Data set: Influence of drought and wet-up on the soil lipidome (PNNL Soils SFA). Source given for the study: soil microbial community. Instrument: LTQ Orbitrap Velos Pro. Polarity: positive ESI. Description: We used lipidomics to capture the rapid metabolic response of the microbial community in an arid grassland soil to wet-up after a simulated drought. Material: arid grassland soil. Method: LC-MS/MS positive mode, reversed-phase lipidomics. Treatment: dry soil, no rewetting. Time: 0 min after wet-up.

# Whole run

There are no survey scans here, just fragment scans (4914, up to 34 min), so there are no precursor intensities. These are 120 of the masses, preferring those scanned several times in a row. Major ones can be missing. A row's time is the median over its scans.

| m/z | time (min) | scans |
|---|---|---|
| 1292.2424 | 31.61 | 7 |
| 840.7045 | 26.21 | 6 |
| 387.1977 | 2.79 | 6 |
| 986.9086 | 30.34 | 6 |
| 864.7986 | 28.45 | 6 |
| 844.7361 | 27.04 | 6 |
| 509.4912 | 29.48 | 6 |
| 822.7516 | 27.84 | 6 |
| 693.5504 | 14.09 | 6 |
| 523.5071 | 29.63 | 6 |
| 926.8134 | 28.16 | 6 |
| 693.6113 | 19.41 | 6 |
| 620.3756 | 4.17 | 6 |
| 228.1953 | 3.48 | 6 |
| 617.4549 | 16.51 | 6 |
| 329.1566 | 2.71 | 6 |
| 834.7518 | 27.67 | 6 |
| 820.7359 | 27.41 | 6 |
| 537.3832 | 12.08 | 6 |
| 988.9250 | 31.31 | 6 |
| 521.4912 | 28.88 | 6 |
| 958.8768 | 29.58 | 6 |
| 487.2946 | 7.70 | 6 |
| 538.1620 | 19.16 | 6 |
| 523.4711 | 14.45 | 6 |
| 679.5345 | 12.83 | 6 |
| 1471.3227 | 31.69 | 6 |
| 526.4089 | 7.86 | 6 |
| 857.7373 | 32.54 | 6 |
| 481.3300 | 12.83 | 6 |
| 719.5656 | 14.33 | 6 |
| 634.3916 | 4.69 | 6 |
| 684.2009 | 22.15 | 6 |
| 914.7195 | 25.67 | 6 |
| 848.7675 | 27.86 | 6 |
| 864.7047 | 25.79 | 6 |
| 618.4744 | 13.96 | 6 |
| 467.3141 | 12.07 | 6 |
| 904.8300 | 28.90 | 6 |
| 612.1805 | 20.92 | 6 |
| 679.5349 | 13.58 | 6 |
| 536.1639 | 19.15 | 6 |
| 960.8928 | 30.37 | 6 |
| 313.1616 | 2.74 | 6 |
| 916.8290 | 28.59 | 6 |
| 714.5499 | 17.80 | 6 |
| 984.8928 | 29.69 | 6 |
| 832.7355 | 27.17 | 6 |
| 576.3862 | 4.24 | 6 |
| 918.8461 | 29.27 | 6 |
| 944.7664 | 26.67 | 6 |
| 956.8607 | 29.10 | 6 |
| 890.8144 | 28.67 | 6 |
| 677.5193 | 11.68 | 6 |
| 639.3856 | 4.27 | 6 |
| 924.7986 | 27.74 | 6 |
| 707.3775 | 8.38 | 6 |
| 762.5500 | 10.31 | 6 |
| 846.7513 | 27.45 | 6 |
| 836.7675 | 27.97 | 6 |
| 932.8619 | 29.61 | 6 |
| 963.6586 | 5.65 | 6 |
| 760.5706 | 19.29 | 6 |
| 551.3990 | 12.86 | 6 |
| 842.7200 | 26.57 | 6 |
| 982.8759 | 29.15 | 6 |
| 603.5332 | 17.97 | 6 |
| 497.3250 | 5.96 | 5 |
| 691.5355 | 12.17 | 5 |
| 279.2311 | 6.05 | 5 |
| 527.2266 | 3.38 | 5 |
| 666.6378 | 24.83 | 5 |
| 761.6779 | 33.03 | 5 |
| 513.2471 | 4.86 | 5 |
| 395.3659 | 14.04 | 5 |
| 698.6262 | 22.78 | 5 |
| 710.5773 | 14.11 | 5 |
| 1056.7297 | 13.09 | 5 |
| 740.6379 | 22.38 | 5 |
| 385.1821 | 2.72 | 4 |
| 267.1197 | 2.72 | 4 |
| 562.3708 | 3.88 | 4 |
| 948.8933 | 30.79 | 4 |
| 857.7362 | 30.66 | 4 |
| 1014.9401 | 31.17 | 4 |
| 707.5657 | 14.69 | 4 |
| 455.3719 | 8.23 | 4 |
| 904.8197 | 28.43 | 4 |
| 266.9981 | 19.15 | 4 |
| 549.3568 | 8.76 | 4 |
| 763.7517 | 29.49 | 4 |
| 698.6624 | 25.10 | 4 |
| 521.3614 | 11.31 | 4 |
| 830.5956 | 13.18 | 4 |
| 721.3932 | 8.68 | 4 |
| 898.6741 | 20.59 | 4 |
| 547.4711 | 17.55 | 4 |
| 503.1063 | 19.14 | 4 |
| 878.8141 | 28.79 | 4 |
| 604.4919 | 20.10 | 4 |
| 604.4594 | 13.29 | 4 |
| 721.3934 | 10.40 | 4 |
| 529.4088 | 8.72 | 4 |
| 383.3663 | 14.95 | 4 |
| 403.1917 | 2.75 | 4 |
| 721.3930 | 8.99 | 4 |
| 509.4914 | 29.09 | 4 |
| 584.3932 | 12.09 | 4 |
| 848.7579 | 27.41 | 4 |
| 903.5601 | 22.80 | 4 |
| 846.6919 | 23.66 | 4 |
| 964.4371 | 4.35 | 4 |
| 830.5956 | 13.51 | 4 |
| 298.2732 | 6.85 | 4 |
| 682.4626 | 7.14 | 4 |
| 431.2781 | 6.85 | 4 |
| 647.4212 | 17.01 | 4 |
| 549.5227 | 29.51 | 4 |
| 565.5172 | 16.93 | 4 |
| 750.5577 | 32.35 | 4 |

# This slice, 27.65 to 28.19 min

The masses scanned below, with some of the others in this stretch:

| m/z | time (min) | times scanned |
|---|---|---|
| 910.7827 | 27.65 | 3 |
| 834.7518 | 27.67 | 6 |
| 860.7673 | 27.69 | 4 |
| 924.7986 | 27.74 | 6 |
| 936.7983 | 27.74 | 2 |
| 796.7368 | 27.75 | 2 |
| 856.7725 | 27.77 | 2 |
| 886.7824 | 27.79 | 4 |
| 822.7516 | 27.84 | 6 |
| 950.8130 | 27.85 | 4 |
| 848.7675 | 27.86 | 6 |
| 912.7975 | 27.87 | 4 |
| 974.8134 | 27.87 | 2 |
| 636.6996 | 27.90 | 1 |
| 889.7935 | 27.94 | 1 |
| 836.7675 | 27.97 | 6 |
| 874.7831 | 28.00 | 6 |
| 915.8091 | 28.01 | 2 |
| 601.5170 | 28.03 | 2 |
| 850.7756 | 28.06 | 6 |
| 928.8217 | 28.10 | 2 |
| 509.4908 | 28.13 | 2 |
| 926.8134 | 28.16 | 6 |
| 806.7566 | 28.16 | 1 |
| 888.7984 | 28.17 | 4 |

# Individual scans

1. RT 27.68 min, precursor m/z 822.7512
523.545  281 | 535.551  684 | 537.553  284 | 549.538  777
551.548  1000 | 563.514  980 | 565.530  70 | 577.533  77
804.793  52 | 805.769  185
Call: Best ion formula, uncertain: C51H100NO6+.

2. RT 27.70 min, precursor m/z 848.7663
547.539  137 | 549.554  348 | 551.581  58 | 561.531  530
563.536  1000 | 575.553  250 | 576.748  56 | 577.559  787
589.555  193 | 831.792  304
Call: Best ion formula, uncertain: C53H102NO6+.

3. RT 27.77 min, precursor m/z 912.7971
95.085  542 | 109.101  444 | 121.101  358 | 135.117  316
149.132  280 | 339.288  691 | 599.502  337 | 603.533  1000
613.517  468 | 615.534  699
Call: [M+NH4]+ of TG 55:5, C58H102O6 (rule-based lipid annotation).
Peak formulas, by exact mass: 95.085: C7H11+; 109.101: C8H13+; 121.101: C9H13+; 135.117: C10H15+; 149.132: C11H17+; 339.288: C21H39O3+; 599.502: C39H67O4+; 603.533: C39H71O4+; 613.517: C40H69O4+; 615.534: C40H71O4+

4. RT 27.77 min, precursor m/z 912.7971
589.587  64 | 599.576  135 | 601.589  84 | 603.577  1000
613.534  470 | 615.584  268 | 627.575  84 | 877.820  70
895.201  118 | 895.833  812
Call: Composition C58H106NO6+; not identified further. A better scan would help confirm this.

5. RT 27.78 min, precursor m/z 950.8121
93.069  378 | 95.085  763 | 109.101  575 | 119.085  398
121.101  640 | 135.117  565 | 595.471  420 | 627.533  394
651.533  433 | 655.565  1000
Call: [M+NH4]+ of TG 58:7, C61H104O6 (rule-based lipid annotation). Only the total of carbons and double bonds is known.
Peak formulas, by exact mass: 93.069: C7H9+; 95.085: C7H11+; 109.101: C8H13+; 119.085: C9H11+; 121.101: C9H13+; 135.117: C10H15+; 595.471: C39H63O4+; 627.533: C41H71O4+; 651.533: C43H71O4+; 655.565: C43H75O4+

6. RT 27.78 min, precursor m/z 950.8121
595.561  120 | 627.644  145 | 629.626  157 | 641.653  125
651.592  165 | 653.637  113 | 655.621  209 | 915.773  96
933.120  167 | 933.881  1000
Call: Best ion formula, uncertain: C61H108NO6+. Much of the strong signal is not assigned to this ion.

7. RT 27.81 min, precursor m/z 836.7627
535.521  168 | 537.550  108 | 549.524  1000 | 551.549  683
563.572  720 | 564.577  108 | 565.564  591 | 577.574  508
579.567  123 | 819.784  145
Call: Composition C52H102NO6+; not identified further. A better scan would help confirm this.

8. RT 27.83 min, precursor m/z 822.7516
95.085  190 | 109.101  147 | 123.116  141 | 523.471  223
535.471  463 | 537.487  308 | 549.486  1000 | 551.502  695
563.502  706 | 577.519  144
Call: triacylglycerol; TG 48:1; C51H96O6; [M+NH4]+.
Peak formulas, by exact mass: 95.085: C7H11+; 109.101: C8H13+; 123.116: C9H15+; 523.471: C33H63O4+; 535.471: C34H63O4+; 537.487: C34H65O4+; 549.486: C35H65O4+; 551.502: C35H67O4+; 563.502: C36H67O4+; 577.519: C37H69O4+

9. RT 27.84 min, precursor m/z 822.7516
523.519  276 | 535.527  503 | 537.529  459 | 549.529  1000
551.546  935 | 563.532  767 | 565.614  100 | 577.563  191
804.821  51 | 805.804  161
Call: Composition C51H100NO6+; not identified further. A better scan would help confirm this.

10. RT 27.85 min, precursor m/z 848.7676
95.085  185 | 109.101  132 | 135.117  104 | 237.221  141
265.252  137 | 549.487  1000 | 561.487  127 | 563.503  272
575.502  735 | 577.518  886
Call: [M+NH4]+ of TG 50:2, C53H98O6 (rule-based lipid annotation). Sum composition; the individual chains are not resolved.
Peak formulas, by exact mass: 95.085: C7H11+; 109.101: C8H13+; 135.117: C10H15+; 237.221: C16H29O+; 265.252: C18H33O+; 549.487: C35H65O4+; 561.487: C36H65O4+; 563.503: C36H67O4+; 575.502: C37H67O4+; 577.518: C37H69O4+

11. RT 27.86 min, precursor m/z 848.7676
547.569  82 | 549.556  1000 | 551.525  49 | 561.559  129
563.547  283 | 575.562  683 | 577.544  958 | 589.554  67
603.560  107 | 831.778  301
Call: Best ion formula, uncertain: C53H102NO6+.
Peak formulas, by exact mass: 561.559: C38H73O2+; 589.554: C39H73O3+; 603.560: C39H73NO3+•

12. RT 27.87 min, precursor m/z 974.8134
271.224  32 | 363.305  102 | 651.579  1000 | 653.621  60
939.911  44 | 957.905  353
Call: Composition C63H108NO6+; not identified further. Class: Glycerolipids. A better scan would help confirm this.
Peak formulas, by exact mass: 363.305: C27H39+; 653.621: C45H81O2+

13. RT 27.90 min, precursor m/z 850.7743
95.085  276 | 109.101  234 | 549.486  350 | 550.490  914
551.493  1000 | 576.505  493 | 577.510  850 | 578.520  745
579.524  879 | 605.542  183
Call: Composition C53H102NO6+; not identified further. The selected precursor is its M+2 isotope peak.

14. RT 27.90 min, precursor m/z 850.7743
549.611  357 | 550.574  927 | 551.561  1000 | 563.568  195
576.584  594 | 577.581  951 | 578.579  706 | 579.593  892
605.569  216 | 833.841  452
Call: Best ion formula, uncertain: C53H102NO6+. The selected precursor is its M+2 isotope peak.

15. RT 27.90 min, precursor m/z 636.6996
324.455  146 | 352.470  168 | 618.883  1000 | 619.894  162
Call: Likely inorganic or metal-containing ion. A better scan would help confirm this.

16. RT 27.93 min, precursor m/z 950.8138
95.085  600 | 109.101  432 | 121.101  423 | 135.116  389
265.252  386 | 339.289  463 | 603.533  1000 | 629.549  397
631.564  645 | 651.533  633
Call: [M+NH4]+ of TG 58:7, C61H104O6 (rule-based lipid annotation). Only the total of carbons and double bonds is known.
Peak formulas, by exact mass: 95.085: C7H11+; 109.101: C8H13+; 121.101: C9H13+; 135.116: C10H15+; 265.252: C18H33O+; 339.289: C21H39O3+; 603.533: C39H71O4+; 629.549: C41H73O4+; 631.564: C41H75O4+; 651.533: C43H71O4+

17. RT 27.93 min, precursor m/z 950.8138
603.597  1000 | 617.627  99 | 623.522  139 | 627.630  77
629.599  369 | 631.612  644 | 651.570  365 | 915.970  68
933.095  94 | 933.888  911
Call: Best ion formula, uncertain: C61H108NO6+.

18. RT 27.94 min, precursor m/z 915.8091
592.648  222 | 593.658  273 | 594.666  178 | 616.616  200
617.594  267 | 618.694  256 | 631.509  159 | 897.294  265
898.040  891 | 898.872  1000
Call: Best ion formula, uncertain: C57H107N2O6+. Another ion of the same compound would help confirm this.

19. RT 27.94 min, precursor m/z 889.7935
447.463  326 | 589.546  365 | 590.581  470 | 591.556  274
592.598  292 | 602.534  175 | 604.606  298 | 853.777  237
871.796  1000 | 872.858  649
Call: Best ion formula, uncertain: C55H105N2O6+. Another ion of the same compound would help confirm this.

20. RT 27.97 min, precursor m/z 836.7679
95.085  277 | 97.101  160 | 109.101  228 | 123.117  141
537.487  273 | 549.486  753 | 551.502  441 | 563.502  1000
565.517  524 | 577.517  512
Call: Level 3: TG 49:1 | C52H98O6 | [M+NH4]+.
Peak formulas, by exact mass: 95.085: C7H11+; 97.101: C7H13+; 109.101: C8H13+; 123.117: C9H15+; 537.487: C34H65O4+; 549.486: C35H65O4+; 551.502: C35H67O4+; 563.502: C36H67O4+; 565.517: C36H69O4+; 577.517: C37H69O4+

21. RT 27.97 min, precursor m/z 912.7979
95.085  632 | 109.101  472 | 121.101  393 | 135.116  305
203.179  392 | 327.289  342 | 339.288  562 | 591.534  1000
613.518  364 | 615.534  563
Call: triacylglycerol; TG 55:5; C58H102O6; [M+NH4]+.
Peak formulas, by exact mass: 95.085: C7H11+; 109.101: C8H13+; 121.101: C9H13+; 135.116: C10H15+; 203.179: C15H23+; 327.289: C20H39O3+; 339.288: C21H39O3+; 591.534: C38H71O4+; 613.518: C40H69O4+; 615.534: C40H71O4+

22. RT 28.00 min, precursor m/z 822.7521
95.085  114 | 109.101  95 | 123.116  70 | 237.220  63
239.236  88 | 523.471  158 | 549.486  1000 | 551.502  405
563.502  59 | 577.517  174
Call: Level 3: TG 48:1 | C51H96O6 | [M+NH4]+.
Peak formulas, by exact mass: 95.085: C7H11+; 109.101: C8H13+; 123.116: C9H15+; 237.220: C16H29O+; 239.236: C16H31O+; 523.471: C33H63O4+; 549.486: C35H65O4+; 551.502: C35H67O4+; 563.502: C36H67O4+; 577.517: C37H69O4+

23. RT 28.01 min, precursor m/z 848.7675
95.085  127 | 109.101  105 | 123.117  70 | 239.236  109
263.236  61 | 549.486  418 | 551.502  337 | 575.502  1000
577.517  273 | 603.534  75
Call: Level 3: TG 50:2 | C53H98O6 | [M+NH4]+.
Peak formulas, by exact mass: 95.085: C7H11+; 109.101: C8H13+; 123.117: C9H15+; 239.236: C16H31O+; 263.236: C18H31O+; 549.486: C35H65O4+; 551.502: C35H67O4+; 575.502: C37H67O4+; 577.517: C37H69O4+; 603.534: C39H71O4+

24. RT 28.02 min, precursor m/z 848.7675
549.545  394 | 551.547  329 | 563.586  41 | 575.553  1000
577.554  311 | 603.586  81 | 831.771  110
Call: Composition C53H102NO6+; not identified further. A better scan would help confirm this.

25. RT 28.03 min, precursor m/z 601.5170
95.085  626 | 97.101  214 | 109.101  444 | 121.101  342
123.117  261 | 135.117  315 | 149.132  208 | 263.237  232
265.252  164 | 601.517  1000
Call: Best ion formula, uncertain: C39H69O4+.
Peak formulas, by exact mass: 95.085: C7H11+; 97.101: C7H13+; 109.101: C8H13+; 121.101: C9H13+; 123.117: C9H15+; 135.117: C10H15+; 149.132: C11H17+; 263.237: C18H31O+; 265.252: C18H33O+; 601.517: C39H69O4+ precursor

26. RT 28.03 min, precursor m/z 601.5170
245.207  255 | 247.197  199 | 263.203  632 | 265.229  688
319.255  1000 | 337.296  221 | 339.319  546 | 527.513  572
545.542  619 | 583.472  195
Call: Best ion formula, uncertain: C39H69O4+. A better scan would help confirm this. Much of the strong signal is not assigned to this ion.

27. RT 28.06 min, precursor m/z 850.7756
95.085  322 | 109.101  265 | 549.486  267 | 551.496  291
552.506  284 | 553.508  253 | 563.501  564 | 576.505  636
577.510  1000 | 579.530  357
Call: Best ion formula, uncertain: C53H102NO6+. The selected precursor is its M+2 isotope peak.

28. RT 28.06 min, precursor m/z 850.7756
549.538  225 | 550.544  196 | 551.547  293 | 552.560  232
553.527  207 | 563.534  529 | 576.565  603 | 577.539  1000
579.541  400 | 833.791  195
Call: Best ion formula, uncertain: C53H102NO6+. The selected precursor is its M+2 isotope peak.

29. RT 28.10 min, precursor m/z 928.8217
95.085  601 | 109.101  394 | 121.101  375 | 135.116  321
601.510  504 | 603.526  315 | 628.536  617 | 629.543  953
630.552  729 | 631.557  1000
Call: Composition C59H108NO6+; not identified further. The selected precursor is its M+2 isotope peak.

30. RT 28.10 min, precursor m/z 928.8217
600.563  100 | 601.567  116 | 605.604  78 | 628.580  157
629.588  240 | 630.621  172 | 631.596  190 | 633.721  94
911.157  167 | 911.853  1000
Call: Best ion formula, uncertain: C59H108NO6+. The selected precursor is its M+2 isotope peak.

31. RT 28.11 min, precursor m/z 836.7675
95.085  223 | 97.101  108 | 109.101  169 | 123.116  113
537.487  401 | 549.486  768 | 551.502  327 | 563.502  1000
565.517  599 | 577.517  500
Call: Lipid: TG 49:1 (C52H98O6, [M+NH4]+).
Peak formulas, by exact mass: 95.085: C7H11+; 97.101: C7H13+; 109.101: C8H13+; 123.116: C9H15+; 537.487: C34H65O4+; 549.486: C35H65O4+; 551.502: C35H67O4+; 563.502: C36H67O4+; 565.517: C36H69O4+; 577.517: C37H69O4+

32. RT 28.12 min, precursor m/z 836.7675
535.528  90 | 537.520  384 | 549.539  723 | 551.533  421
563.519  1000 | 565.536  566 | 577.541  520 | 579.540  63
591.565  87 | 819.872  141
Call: Composition C52H102NO6+; not identified further. A better scan would help confirm this.

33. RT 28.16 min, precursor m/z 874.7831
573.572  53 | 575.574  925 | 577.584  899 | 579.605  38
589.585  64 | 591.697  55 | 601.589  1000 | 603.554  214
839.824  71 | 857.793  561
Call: Best ion formula, uncertain: C55H104NO6+.
Peak formulas, by exact mass: 575.574: C39H75O2+; 601.589: C41H77O2+; 603.554: C36H75O6+

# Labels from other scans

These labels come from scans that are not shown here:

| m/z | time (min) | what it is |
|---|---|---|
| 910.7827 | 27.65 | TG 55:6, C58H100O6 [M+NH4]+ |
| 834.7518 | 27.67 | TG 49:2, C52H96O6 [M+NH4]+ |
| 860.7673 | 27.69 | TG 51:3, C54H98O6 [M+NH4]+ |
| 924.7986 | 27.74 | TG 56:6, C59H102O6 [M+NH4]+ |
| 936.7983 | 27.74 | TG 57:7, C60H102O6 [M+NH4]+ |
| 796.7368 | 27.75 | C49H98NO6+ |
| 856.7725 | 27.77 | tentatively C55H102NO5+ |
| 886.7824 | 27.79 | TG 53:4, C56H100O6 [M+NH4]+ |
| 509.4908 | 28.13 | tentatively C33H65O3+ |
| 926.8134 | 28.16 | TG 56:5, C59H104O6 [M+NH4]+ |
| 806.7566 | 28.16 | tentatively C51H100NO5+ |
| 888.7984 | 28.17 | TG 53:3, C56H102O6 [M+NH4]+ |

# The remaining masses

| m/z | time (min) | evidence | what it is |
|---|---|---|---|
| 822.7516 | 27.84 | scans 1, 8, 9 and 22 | TG 48:1, C51H96O6 [M+NH4]+ |
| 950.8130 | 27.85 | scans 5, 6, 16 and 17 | TG 58:7, C61H104O6 [M+NH4]+ |
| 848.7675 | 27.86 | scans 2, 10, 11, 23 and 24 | TG 50:2, C53H98O6 [M+NH4]+ |
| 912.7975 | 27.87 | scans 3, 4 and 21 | TG 55:5, C58H102O6 [M+NH4]+ |
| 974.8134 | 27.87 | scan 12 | probably C63H108NO6+ |
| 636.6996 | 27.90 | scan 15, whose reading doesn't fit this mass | unknown |
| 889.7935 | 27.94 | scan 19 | tentatively C55H105N2O6+ |
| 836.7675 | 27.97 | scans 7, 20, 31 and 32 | TG 49:1, C52H98O6 [M+NH4]+ |
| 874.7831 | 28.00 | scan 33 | tentatively C55H104NO6+ |
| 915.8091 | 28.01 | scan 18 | tentatively C57H107N2O6+ |
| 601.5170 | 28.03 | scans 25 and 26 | tentatively C39H69O4+ |
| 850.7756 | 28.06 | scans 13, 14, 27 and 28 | perhaps an isotope peak of C53H102NO6+ |
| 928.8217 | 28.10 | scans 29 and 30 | perhaps an isotope peak of C59H108NO6+ |